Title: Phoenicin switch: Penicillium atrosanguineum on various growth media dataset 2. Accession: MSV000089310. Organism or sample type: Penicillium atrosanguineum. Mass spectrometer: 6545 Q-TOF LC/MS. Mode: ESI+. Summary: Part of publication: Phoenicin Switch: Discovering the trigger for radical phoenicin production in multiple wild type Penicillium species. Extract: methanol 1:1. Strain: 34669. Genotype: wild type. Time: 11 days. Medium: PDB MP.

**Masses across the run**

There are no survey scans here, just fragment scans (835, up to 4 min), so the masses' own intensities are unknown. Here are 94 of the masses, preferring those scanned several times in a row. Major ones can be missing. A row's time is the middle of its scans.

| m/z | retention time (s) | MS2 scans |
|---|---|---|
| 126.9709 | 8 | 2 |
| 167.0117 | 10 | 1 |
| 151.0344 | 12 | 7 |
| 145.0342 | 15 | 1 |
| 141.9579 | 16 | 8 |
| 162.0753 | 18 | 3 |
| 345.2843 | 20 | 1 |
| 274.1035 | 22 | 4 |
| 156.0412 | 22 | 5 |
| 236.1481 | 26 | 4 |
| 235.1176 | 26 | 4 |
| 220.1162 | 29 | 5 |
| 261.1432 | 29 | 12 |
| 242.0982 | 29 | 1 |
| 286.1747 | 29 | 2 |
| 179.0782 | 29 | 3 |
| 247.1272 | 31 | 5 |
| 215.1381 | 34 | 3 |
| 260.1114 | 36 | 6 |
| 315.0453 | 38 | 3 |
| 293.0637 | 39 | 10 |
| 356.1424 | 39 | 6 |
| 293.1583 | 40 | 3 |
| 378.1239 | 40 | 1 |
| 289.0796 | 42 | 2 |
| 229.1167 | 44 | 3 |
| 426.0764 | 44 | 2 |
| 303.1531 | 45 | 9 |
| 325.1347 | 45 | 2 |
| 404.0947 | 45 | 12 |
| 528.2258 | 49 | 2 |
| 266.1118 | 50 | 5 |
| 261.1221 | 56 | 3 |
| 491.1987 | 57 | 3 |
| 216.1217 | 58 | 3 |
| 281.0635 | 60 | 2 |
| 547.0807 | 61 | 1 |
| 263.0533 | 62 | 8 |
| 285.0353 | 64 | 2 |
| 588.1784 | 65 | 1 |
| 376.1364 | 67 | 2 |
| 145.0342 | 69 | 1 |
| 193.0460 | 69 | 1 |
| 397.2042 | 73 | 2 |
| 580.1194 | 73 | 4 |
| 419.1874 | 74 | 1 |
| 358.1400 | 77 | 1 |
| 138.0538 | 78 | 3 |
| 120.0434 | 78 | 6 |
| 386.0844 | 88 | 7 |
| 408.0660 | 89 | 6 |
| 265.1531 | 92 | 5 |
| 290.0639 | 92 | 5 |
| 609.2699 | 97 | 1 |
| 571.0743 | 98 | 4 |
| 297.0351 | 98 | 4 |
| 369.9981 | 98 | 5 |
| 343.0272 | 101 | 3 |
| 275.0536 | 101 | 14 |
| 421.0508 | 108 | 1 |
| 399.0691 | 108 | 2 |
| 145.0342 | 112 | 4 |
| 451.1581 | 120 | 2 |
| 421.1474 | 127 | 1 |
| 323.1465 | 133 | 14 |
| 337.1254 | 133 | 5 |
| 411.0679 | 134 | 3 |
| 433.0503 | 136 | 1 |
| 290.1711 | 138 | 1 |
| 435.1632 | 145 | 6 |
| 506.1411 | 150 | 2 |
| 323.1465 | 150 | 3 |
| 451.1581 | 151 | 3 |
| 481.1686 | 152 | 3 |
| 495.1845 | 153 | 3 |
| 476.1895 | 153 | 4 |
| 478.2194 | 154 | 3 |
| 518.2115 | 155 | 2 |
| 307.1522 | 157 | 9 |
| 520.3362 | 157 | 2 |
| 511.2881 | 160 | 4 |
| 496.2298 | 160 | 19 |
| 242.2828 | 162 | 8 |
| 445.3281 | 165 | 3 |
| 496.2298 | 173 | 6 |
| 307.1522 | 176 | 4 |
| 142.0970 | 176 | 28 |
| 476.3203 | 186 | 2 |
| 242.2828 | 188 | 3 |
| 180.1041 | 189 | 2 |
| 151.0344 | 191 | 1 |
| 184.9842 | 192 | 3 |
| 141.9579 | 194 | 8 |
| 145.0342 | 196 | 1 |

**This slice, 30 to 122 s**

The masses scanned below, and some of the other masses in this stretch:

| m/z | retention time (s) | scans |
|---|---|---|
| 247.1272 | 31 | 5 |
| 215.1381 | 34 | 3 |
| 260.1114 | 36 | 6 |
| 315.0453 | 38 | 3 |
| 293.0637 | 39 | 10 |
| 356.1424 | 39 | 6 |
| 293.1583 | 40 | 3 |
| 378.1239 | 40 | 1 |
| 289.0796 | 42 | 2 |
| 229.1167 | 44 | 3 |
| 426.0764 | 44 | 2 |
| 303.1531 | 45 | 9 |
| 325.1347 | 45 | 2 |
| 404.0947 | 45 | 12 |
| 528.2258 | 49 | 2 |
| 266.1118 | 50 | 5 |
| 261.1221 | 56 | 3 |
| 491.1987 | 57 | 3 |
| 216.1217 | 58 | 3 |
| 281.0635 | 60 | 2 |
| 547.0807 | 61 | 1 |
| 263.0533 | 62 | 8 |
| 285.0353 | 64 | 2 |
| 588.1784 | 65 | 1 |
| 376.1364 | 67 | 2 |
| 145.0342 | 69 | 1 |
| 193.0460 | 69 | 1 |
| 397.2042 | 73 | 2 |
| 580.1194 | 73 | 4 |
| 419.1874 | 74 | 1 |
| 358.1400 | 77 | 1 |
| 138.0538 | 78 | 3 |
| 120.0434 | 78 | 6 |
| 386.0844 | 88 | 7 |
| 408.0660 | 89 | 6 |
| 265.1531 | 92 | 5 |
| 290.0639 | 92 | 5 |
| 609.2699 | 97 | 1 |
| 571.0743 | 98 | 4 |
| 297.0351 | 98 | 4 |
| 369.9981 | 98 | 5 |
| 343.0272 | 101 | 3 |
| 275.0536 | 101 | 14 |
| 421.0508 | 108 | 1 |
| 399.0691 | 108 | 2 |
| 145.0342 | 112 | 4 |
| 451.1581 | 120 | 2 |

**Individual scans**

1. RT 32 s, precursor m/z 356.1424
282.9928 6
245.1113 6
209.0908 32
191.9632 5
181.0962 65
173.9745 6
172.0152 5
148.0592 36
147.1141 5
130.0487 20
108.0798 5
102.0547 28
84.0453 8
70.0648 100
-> Ion C15H22N3O7+, likely [M+H]+ of C15H21N3O7; structure open. Confidence 0.91.
Assigned peaks: 70.0648: C4H8N+; 84.0453: C4H6NO+; 102.0547: C4H8NO2+; 108.0798: C7H10N+; 130.0487: C5H8NO3+; 147.1141: C6H15N2O2+; 148.0592: C5H10NO4+; 181.0962: C9H13N2O2+ (C6H9NO5 lost); 209.0908: C10H13N2O3+ (C5H9NO4 lost); 245.1113: C10H17N2O5+ (C5H5NO2 lost)
Possible structures (probability): O=C(O)CCC(NC(=O)C1CCCN1C(=O)C1CCC(=O)N1)C(=O)O as [M+H]+ (in silico) 0.18; Glu-Pro-Glu, NC(CCC(=O)O)C(=O)N1CCCC1C(=O)NC(CCC(=O)O)C(=O)O as [M+H-H2O]+ 0.04; other 0.78

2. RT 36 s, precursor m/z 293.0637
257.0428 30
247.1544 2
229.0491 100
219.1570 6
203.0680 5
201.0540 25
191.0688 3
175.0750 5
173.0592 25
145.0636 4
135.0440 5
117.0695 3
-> Ion C14H13O7+, likely [M+H]+ of C14H12O7; structure open. Confidence 0.98.
Assigned peaks: 135.0440: C8H7O2+ (C6H6O5 lost); 173.0592: C11H9O2+ (C3H4O5 lost); 175.0750: C11H11O2+ (C3H2O5 lost); 201.0540: C12H9O3+ (C2H4O4 lost); 203.0680: C12H11O3+ (C2H2O4 lost); 229.0491: C13H9O4+ (CH2O2 + H2O lost); 257.0428: C14H9O5+ (2 H2O lost)

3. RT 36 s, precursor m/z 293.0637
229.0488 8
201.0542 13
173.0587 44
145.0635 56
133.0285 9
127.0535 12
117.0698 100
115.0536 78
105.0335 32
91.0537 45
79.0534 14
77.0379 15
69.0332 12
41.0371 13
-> Ion C14H13O7+, likely [M+H]+ of C14H12O7; structure open. Confidence 0.97.
Assigned peaks: 41.0371: C3H5+; 69.0332: C4H5O+; 77.0379: C6H5+; 79.0534: C6H7+; 91.0537: C7H7+; 105.0335: C7H5O+ (C7H8O6 lost); 115.0536: C9H7+ (C5H6O7 lost); 117.0698: C9H9+ (C5H4O7 lost); 127.0535: C10H7+ (C4H6O7 lost); 133.0285: C8H5O2+ (C6H8O5 lost); 145.0635: C10H9O+ (C4H4O6 lost); 173.0587: C11H9O2+ (C3H4O5 lost); 201.0542: C12H9O3+ (C2H4O4 lost); 229.0488: C13H9O4+ (CH2O2 + H2O lost)

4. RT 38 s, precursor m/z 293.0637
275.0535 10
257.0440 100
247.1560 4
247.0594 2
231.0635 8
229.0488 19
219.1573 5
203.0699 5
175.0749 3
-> Ion C14H13O7+, likely [M+H]+ of C14H12O7; structure open. Confidence 0.99.
Assigned peaks: 203.0699: C12H11O3+ (C2H2O4 lost); 229.0488: C13H9O4+ (CH2O2 + H2O lost); 231.0635: C13H11O4+ (CH2O3 lost); 257.0440: C14H9O5+ (2 H2O lost); 275.0535: C14H11O6+ (H2O lost)

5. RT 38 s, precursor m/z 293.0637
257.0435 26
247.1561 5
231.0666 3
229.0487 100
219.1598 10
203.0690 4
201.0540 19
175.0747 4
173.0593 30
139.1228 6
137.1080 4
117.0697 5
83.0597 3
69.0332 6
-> Ion C14H13O7+, likely [M+H]+ of C14H12O7; structure open. Confidence 0.96.
Assigned peaks: 69.0332: C4H5O+; 117.0697: C9H9+ (C5H4O7 lost); 173.0593: C11H9O2+ (C3H4O5 lost); 201.0540: C12H9O3+ (C2H4O4 lost); 203.0690: C12H11O3+ (C2H2O4 lost); 229.0487: C13H9O4+ (CH2O2 + H2O lost); 257.0435: C14H9O5+ (2 H2O lost)

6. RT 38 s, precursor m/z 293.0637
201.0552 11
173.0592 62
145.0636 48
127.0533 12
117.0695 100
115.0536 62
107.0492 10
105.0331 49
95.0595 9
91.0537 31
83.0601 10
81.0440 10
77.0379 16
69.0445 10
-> Ion C14H13O7+, likely [M+H]+ of C14H12O7; structure open. Confidence 0.95.
Assigned peaks: 77.0379: C6H5+; 91.0537: C7H7+; 105.0331: C7H5O+ (C7H8O6 lost); 107.0492: C7H7O+ (C7H6O6 lost); 115.0536: C9H7+ (C5H6O7 lost); 117.0695: C9H9+ (C5H4O7 lost); 127.0533: C10H7+ (C4H6O7 lost); 145.0636: C10H9O+ (C4H4O6 lost); 173.0592: C11H9O2+ (C3H4O5 lost); 201.0552: C12H9O3+ (C2H4O4 lost)

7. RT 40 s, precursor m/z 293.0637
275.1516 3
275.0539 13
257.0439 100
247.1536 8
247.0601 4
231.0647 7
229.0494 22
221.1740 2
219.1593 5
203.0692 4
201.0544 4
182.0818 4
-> Ion C14H13O7+, likely [M+H]+ of C14H12O7; structure open. Confidence 0.98.
Assigned peaks: 203.0692: C12H11O3+ (C2H2O4 lost); 229.0494: C13H9O4+ (CH2O2 + H2O lost); 231.0647: C13H11O4+ (CH2O3 lost); 257.0439: C14H9O5+ (2 H2O lost); 275.0539: C14H11O6+ (H2O lost)

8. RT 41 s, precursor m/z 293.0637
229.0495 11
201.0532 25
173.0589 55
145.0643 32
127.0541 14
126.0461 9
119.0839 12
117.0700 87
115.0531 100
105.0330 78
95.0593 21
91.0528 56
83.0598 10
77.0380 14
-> Ion C14H13O7+, likely [M+H]+ of C14H12O7; structure open. Confidence 0.95.
Assigned peaks: 77.0380: C6H5+; 91.0528: C7H7+; 105.0330: C7H5O+ (C7H8O6 lost); 115.0531: C9H7+ (C5H6O7 lost); 117.0700: C9H9+ (C5H4O7 lost); 127.0541: C10H7+ (C4H6O7 lost); 145.0643: C10H9O+ (C4H4O6 lost); 173.0589: C11H9O2+ (C3H4O5 lost); 201.0532: C12H9O3+ (C2H4O4 lost); 229.0495: C13H9O4+ (CH2O2 + H2O lost)

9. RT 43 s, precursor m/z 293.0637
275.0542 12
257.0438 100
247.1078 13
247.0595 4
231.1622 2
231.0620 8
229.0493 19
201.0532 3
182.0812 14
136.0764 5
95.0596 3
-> Ion C14H13O7+, likely [M+H]+ of C14H12O7; structure open. Confidence 0.96.
Assigned peaks: 229.0493: C13H9O4+ (CH2O2 + H2O lost); 231.0620: C13H11O4+ (CH2O3 lost); 247.0595: C13H11O5+ (CH2O2 lost); 257.0438: C14H9O5+ (2 H2O lost); 275.0542: C14H11O6+ (H2O lost)

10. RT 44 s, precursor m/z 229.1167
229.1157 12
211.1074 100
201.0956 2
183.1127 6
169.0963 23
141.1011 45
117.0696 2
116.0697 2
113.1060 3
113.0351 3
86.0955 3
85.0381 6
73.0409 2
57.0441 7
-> Ion C10H17N2O4+, likely [M+H]+ of C10H16N2O4; structure open. Confidence 0.99. Likely class: Carboxylic acids and derivatives.
Assigned peaks: 57.0441: C2H5N2+ (C8H12O4 lost); 85.0381: C3H5N2O+ (C7H12O3 lost); 141.1011: C7H13N2O+ (C3H4O3 lost); 169.0963: C8H13N2O2+ (C2H4O2 lost); 183.1127: C9H15N2O2+ (CH2O2 lost); 211.1074: C10H15N2O3+ (H2O lost); 229.1157: C10H17N2O4+ precursor
Possible structures for C10H16N2O4 [M+H]+ (probability): CC(C)CC1NC(=O)C(CC(=O)O)NC1=O 0.43; 2-(5-butan-2-yl-3,6-dioxopiperazin-2-yl)acetic acid, CCC(C)C1NC(=O)C(CC(=O)O)NC1=O (in silico) 0.03; other 0.54

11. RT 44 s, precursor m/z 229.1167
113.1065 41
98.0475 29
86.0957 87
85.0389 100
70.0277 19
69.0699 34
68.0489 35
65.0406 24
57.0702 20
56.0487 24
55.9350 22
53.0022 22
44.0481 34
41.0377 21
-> Ion C10H17N2O4+, likely [M+H]+ of C10H16N2O4; structure open. Confidence 0.93. Likely class: Carboxylic acids and derivatives.
Assigned peaks: 41.0377: C3H5+ (C7H12N2O4 lost); 44.0481: C2H6N+ (C8H11NO4 lost); 53.0022: C3HO+ (C7H16N2O3 lost); 56.0487: C3H6N+ (C7H11NO4 lost); 57.0702: C4H9+ (C6H8N2O4 lost); 68.0489: C4H6N+ (C6H11NO4 lost); 69.0699: C5H9+ (C5H8N2O4 lost); 70.0277: C3H4NO+ (C7H13NO3 lost); 85.0389: C3H5N2O+ (C7H12O3 lost); 86.0957: C5H12N+ (C5H5NO4 lost); 113.1065: C6H13N2+ (C4H4O4 lost)
Possible structures for C10H16N2O4 [M+H]+ (probability): CC(C)CC1NC(=O)C(CC(=O)O)NC1=O 0.14; other 0.86

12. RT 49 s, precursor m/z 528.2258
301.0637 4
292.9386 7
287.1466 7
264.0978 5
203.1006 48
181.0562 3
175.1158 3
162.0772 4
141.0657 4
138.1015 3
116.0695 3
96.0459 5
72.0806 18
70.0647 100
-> Ion C22H34N5O10+, likely [M+H]+ of C22H33N5O10; structure open. Confidence 0.79.
Assigned peaks: 70.0647: C4H8N+; 72.0806: C4H10N+; 96.0459: C5H6NO+; 141.0657: C6H9N2O2+; 264.0978: C12H14N3O4+
Possible structures for C22H33N5O10 [M+H]+ (probability): CC(C)C(NC(=O)C(CC(=O)O)NC(=O)C1CCC(=O)N1)C(=O)N1CCCC1C(=O)NC(CO)C(=O)O (in silico) 0.15; other 0.85

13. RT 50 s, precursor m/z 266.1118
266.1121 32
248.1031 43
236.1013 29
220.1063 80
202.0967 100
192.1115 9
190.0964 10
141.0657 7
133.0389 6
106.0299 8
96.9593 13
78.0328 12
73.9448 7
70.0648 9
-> Ion C12H16N3O4+, likely [M+H]+ of C12H15N3O4; structure open. Confidence 0.75.
Assigned peaks: 70.0648: C4H8N+ (C8H8N2O4 lost); 78.0328: C5H4N+ (C7H12N2O4 lost); 106.0299: C6H4NO+ (C6H12N2O3 lost); 133.0389: C7H5N2O+ (C5H11NO3 lost); 141.0657: C6H9N2O2+ (C6H7NO2 lost); 190.0964: C10H12N3O+ (C2H4O3 lost); 192.1115: C10H14N3O+ (C2H2O3 lost); 202.0967: C11H12N3O+ (CH2O2 + H2O lost); 220.1063: C11H14N3O2+ (CH2O2 lost); 236.1013: C11H14N3O3+ (CH2O lost); 248.1031: C12H14N3O3+ (H2O lost); 266.1121: C12H16N3O4+ precursor

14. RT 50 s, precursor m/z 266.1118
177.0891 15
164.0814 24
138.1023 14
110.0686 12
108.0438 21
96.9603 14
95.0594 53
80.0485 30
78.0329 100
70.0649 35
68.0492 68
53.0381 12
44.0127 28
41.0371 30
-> Ion C12H16N3O4+, likely [M+H]+ of C12H15N3O4; structure open. Confidence 0.89.
Assigned peaks: 41.0371: C3H5+; 44.0127: CH2NO+; 53.0381: C4H5+; 68.0492: C4H6N+ (C8H10N2O4 lost); 70.0649: C4H8N+ (C8H8N2O4 lost); 78.0329: C5H4N+ (C7H12N2O4 lost); 80.0485: C5H6N+ (C7H10N2O4 lost); 95.0594: C5H7N2+ (C7H9NO4 lost); 108.0438: C6H6NO+ (C6H10N2O3 lost); 138.1023: C7H12N3+ (C5H4O4 lost); 164.0814: C8H10N3O+ (C4H6O3 lost)
Possible structures for C12H15N3O4 [M+H]+ (probability): CC#Cc1cn(C2CC(O)C(CO)O2)c(=O)nc1N 0.10; other 0.90

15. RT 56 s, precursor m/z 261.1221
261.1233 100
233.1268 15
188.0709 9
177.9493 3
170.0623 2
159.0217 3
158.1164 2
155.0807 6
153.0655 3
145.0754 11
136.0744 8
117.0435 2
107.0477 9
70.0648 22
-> cyclo(tyrosyl-prolyl), O=C1NC(Cc2ccc(O)cc2)C(=O)N2CCCC12 or a close isomer (C14H16N2O3, [M+H]+). Confidence 0.92. Likely class: Carboxylic acids and derivatives.
Assigned peaks: 70.0648: C4H8N+ (C10H9NO3 lost); 107.0477: C7H7O+ (C7H10N2O2 lost); 117.0435: C7H5N2+ (C7H12O3 lost); 136.0744: C8H10NO+ (C6H7NO2 lost); 145.0754: C9H9N2+ (C5H8O3 lost); 153.0655: C7H9N2O2+ (C7H8O lost); 155.0807: C7H11N2O2+ (C7H6O lost); 188.0709: C11H10NO2+ (C3H7NO lost); 233.1268: C13H17N2O2+ (CO lost); 261.1233: C14H17N2O3+ precursor

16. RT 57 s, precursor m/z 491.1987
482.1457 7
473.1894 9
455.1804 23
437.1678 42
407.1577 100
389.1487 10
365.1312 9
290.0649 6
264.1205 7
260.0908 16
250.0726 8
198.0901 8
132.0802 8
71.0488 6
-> Ranked ion formulas (unconfirmed): C19H31N4O11+ 0.11. Neutral losses: 2 H2O to 455.1804, 3 H2O to 437.1678.

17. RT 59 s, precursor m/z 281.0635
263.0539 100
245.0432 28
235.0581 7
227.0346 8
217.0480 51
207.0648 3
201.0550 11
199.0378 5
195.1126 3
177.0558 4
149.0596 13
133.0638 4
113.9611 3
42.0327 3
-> Ion C13H13O7+, likely [M+H]+ of C13H12O7; structure open. Confidence 0.93.
Assigned peaks: 149.0596: C9H9O2+ (C4H4O5 lost); 199.0378: C12H7O3+; 201.0550: C12H9O3+ (CH4O4 lost); 217.0480: C12H9O4+ (CH2O2 + H2O lost); 227.0346: C13H7O4+ (3 H2O lost); 235.0581: C12H11O5+ (CH2O2 lost); 245.0432: C13H9O5+ (2 H2O lost); 263.0539: C13H11O6+ (H2O lost)

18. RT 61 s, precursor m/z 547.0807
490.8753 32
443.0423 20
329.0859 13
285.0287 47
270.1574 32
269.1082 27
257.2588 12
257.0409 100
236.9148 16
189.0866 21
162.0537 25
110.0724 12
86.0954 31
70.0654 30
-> By mass alone: 86.0954 C5H12N+, 70.0654 C4H8N+.

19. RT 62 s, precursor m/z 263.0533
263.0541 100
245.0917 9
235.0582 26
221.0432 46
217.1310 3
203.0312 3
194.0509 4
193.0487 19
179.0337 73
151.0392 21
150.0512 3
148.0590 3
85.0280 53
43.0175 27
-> Ion C13H11O6+, likely [M+H]+ of C13H10O6; structure open. Confidence 0.91.
Assigned peaks: 43.0175: C2H3O+; 85.0280: C4H5O2+ (C9H6O4 lost); 151.0392: C8H7O3+ (C5H4O3 lost); 179.0337: C9H7O4+ (C4H4O2 lost); 193.0487: C10H9O4+ (C3H2O2 lost); 221.0432: C11H9O5+ (C2H2O lost); 235.0582: C12H11O5+ (CO lost); 263.0541: C13H11O6+ precursor
Possible structures for C13H10O6 [M+H]+ (probability): CC1=CC(=O)C(=Cc2c(O)cc(C)oc2=O)C(=O)O1 0.34; Erubescenschromone A, CC1=CC(=O)C2(COc3cc(O)c(O)cc3C2=O)O1 0.06; other 0.60

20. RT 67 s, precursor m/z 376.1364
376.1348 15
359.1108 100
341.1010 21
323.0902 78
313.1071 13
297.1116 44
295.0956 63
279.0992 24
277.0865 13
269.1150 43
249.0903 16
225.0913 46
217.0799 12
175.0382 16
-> The ion is C19H22NO7+. Confidence 0.98.
Assigned peaks: 175.0382: C10H7O3+; 225.0913: C15H13O2+ (C4H9NO5 lost); 249.0903: C17H13O2+; 269.1150: C17H17O3+ (C2H5NO4 lost); 277.0865: C18H13O3+; 279.0992: C18H15O3+; 295.0956: C18H15O4+; 297.1116: C18H17O4+ (CH5NO3 lost); 313.1071: C18H17O5+ (CH5NO2 lost); 323.0902: C19H15O5+ (2 H2O + NH3 lost); 341.1010: C19H17O6+ (H2O + NH3 lost); 359.1108: C19H19O7+ (NH3 lost); 376.1348: C19H22NO7+ precursor

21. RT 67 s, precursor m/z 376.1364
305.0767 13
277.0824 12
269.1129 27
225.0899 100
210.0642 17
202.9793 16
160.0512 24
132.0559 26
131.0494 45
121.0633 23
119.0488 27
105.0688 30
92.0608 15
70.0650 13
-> Ion C19H22NO7+, likely [M+NH4]+ of C19H18O7; structure open. Confidence 0.82.
Assigned peaks: 105.0688: C8H9+; 119.0488: C8H7O+; 121.0633: C8H9O+; 131.0494: C9H7O+; 225.0899: C15H13O2+ (C4H9NO5 lost); 277.0824: C18H13O3+; 305.0767: C19H13O4+

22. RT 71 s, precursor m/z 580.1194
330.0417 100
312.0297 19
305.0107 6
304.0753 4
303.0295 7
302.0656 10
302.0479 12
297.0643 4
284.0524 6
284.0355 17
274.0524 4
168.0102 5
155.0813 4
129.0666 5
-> Ion C24H26N3O12S+, likely [M+H]+ of C24H25N3O12S; structure open. Confidence 0.94.
Assigned peaks: 129.0666: C5H9N2O2+; 155.0813: C7H11N2O2+; 168.0102: C7H6NO2S+

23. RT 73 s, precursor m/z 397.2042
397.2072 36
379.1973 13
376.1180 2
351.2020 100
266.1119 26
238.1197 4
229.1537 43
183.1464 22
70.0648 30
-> Ion C18H29N4O6+, likely [M+H]+ of C18H28N4O6; structure open. Confidence 0.86.
Assigned peaks: 70.0648: C4H8N+; 229.1537: C11H21N2O3+ (C7H8N2O3 lost); 266.1119: C12H16N3O4+ (C6H13NO2 lost); 351.2020: C17H27N4O4+ (CH2O2 lost); 379.1973: C18H27N4O5+ (H2O lost); 397.2072: C18H29N4O6+ precursor
Possible structures for C18H28N4O6 [M+H]+ (probability): CCC(C)C(NC(=O)C1CCCN1C(=O)CNC(=O)C1CCC(=O)N1)C(=O)O (in silico) 0.11; CC(C)CC(NC(=O)C1CCCN1C(=O)CNC(=O)C1CCC(=O)N1)C(=O)O (in silico) 0.03; other 0.86

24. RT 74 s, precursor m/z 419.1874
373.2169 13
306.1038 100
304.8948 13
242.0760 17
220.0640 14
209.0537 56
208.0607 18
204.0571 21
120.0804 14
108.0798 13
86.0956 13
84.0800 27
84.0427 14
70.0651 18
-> Appears at about the same time as scan 23, and the two masses fit one molecule, C18H28N4O6, as [M+H]+ there and [M+Na]+ here. That would make the ion C18H28N4NaO6+.
Assigned peaks: 70.0651: C4H8N+; 84.0800: C5H10N+; 86.0956: C5H12N+; 120.0804: C8H10N+; 208.0607: C10H10NO4+; 306.1038: C12H17N3NaO5+ (C6H11NO lost)

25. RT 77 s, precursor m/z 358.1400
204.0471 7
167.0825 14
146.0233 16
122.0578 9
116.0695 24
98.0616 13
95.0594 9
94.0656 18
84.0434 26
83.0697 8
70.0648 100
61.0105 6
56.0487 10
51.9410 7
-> By mass alone: 116.0695 C5H10NO2+, 98.0616 C5H8NO+, 94.0656 C6H8N+, 70.0648 C4H8N+, 56.0487 C3H6N+.

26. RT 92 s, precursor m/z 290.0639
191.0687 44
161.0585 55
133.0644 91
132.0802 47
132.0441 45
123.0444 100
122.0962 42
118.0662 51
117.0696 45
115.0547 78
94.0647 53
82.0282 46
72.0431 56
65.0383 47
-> Best ion formula, uncertain: C14H12NO6+. This scan alone may not settle the call. Confidence 0.79.
Assigned peaks: 65.0383: C5H5+; 72.0431: C3H6NO+; 82.0282: C4H4NO+; 94.0647: C6H8N+ (C8H4O6 lost); 115.0547: C9H7+ (C5H5NO6 lost); 117.0696: C9H9+ (C5H3NO6 lost); 118.0662: C8H8N+ (C6H4O6 lost); 123.0444: C7H7O2+ (C7H5NO4 lost); 132.0441: C8H6NO+ (C6H6O5 lost); 133.0644: C9H9O+ (C5H3NO5 lost); 161.0585: C10H9O2+ (C4H3NO4 lost); 191.0687: C11H11O3+ (C3HNO3 lost)
Possible structures for C14H11NO6 [M+H]+ (probability): Cc1c(O)c2c(c3c1OC(C)(O)C3=O)C(=O)C=C(N)C2=O 0.10; other 0.90

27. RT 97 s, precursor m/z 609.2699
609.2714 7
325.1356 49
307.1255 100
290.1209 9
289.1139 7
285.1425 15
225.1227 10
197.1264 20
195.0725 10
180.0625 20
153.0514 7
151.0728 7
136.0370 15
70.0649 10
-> Ion C26H42N4NaO11+, likely [M+Na]+ of C26H42N4O11; structure open. This ion alone may not settle the call. Confidence 0.84.
Assigned peaks: 70.0649: C4H8N+; 609.2714: C26H42N4NaO11+ precursor

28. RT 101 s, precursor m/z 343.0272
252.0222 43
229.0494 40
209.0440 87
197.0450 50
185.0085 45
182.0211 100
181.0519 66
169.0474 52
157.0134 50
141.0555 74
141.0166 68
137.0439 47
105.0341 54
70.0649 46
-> Best ion formula, uncertain: C17H12ClN2O2S+. This scan alone may not settle the call.

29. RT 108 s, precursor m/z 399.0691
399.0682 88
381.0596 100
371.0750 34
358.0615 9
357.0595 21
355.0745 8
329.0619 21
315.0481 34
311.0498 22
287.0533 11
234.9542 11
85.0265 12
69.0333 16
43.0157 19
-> Ion C20H15O9+, likely [M+H]+ of C20H14O9; structure open. Confidence 0.92.
Assigned peaks: 69.0333: C4H5O+; 85.0265: C4H5O2+; 287.0533: C15H11O6+ (C5H4O3 lost); 315.0481: C16H11O7+ (C4H4O2 lost); 329.0619: C17H13O7+ (C3H2O2 lost); 357.0595: C18H13O8+ (C2H2O lost); 371.0750: C19H15O8+ (CO lost); 381.0596: C20H13O8+ (H2O lost); 399.0682: C20H15O9+ precursor

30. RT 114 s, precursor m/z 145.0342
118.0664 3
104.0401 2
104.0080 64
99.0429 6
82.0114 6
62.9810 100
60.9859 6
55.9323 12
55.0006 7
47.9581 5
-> Likely inorganic or metal-containing ion. This scan alone may not settle the call. Confidence 0.62.

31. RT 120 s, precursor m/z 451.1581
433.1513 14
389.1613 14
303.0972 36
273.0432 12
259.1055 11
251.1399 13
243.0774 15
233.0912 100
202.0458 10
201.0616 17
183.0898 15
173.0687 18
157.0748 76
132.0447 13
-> Ion C23H23N4O6+, likely [M+H]+ of C23H22N4O6; structure open. This scan alone may not settle the call. Confidence 0.71.
Assigned peaks: 132.0447: C8H6NO+; 157.0748: C10H9N2+; 173.0687: C10H9N2O+; 183.0898: C12H11N2+; 201.0616: C6H9N4O4+; 202.0458: C6H8N3O5+; 233.0912: C12H13N2O3+; 389.1613: C22H21N4O3+ (CH2O3 lost); 433.1513: C23H21N4O5+ (H2O lost)

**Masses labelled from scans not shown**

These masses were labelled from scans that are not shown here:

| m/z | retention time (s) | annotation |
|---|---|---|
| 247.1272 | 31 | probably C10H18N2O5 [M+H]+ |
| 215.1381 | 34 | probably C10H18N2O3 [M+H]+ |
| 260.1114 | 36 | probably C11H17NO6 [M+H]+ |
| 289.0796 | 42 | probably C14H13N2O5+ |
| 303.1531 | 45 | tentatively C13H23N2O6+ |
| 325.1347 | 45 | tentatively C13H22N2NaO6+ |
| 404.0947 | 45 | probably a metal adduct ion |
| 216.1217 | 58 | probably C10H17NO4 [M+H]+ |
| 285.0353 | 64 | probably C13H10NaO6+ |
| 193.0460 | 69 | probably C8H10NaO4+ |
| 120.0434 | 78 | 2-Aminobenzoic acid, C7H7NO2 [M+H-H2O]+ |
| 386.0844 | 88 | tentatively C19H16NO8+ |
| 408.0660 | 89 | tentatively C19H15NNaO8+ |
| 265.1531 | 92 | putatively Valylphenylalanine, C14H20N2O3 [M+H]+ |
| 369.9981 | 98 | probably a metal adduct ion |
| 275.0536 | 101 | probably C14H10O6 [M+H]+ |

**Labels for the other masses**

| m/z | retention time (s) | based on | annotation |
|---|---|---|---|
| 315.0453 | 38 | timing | probably [M+Na]+ of the molecule that gives 293.0637 (C14H12O7) |
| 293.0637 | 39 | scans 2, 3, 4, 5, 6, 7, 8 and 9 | probably C14H12O7 [M+H]+ |
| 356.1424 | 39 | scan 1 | probably C15H21N3O7 [M+H]+ |
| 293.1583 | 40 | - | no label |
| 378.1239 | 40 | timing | probably [M+Na]+ of the molecule that gives 356.1424 (C15H21N3O7) |
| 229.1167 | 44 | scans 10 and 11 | probably C10H16N2O4 [M+H]+ |
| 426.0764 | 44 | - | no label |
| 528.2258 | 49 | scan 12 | probably C22H33N5O10 [M+H]+ |
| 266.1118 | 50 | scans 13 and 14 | probably C12H15N3O4 [M+H]+ |
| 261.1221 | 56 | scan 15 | cyclo(tyrosyl-prolyl) or an isomer, C14H16N2O3 [M+H]+ |
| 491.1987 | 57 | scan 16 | no label |
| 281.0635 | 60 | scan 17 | probably C13H12O7 [M+H]+ |
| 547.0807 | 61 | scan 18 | no label |
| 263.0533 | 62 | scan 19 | probably C13H10O6 [M+H]+ |
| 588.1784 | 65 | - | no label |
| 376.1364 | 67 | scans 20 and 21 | probably C19H18O7 [M+NH4]+ |
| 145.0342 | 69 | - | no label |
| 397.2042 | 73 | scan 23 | probably C18H28N4O6 [M+H]+ |
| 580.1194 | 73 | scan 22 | probably C24H25N3O12S [M+H]+ |
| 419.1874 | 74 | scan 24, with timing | probably [M+Na]+ of the molecule that gives 397.2042 (C18H28N4O6) |
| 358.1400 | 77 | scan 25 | no label |
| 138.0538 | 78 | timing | probably [M+H]+ of the molecule that gives 120.0434 (2-Aminobenzoic acid) |
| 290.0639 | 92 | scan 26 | tentatively C14H12NO6+ |
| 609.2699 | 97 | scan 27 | probably C26H42N4O11 [M+Na]+ |
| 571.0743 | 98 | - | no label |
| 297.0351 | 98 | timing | probably [M+Na]+ of the molecule that gives 275.0536 (C14H10O6) |
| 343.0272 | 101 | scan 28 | tentatively C17H12ClN2O2S+ |
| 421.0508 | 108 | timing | probably [M+Na]+ of the molecule that gives 399.0691 (C20H14O9) |
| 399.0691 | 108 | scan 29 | probably C20H14O9 [M+H]+ |
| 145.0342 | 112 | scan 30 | probably an inorganic or metal-containing ion |
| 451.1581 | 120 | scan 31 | probably C23H22N4O6 [M+H]+ |

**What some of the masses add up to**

- At 39 s, 2 masses probably come from one molecule, C14H12O7: 293.0637 [M+H]+ and 315.0453 [M+Na]+.
- At 39 s, 2 masses probably come from one molecule, C15H21N3O7: 356.1424 [M+H]+ and 378.1239 [M+Na]+.
- At 73 s, 2 masses probably come from one molecule, C18H28N4O6: 397.2042 [M+H]+ and 419.1874 [M+Na]+.
- At 78 s, 2 masses probably come from one molecule, 2-Aminobenzoic acid (C7H7NO2): 120.0434 [M+H-H2O]+ and 138.0538 [M+H]+.
- At 101 s, 2 masses probably come from one molecule, C14H10O6: 275.0536 [M+H]+ and 297.0351 [M+Na]+.
- At 108 s, 2 masses probably come from one molecule, C20H14O9: 399.0691 [M+H]+ and 421.0508 [M+Na]+.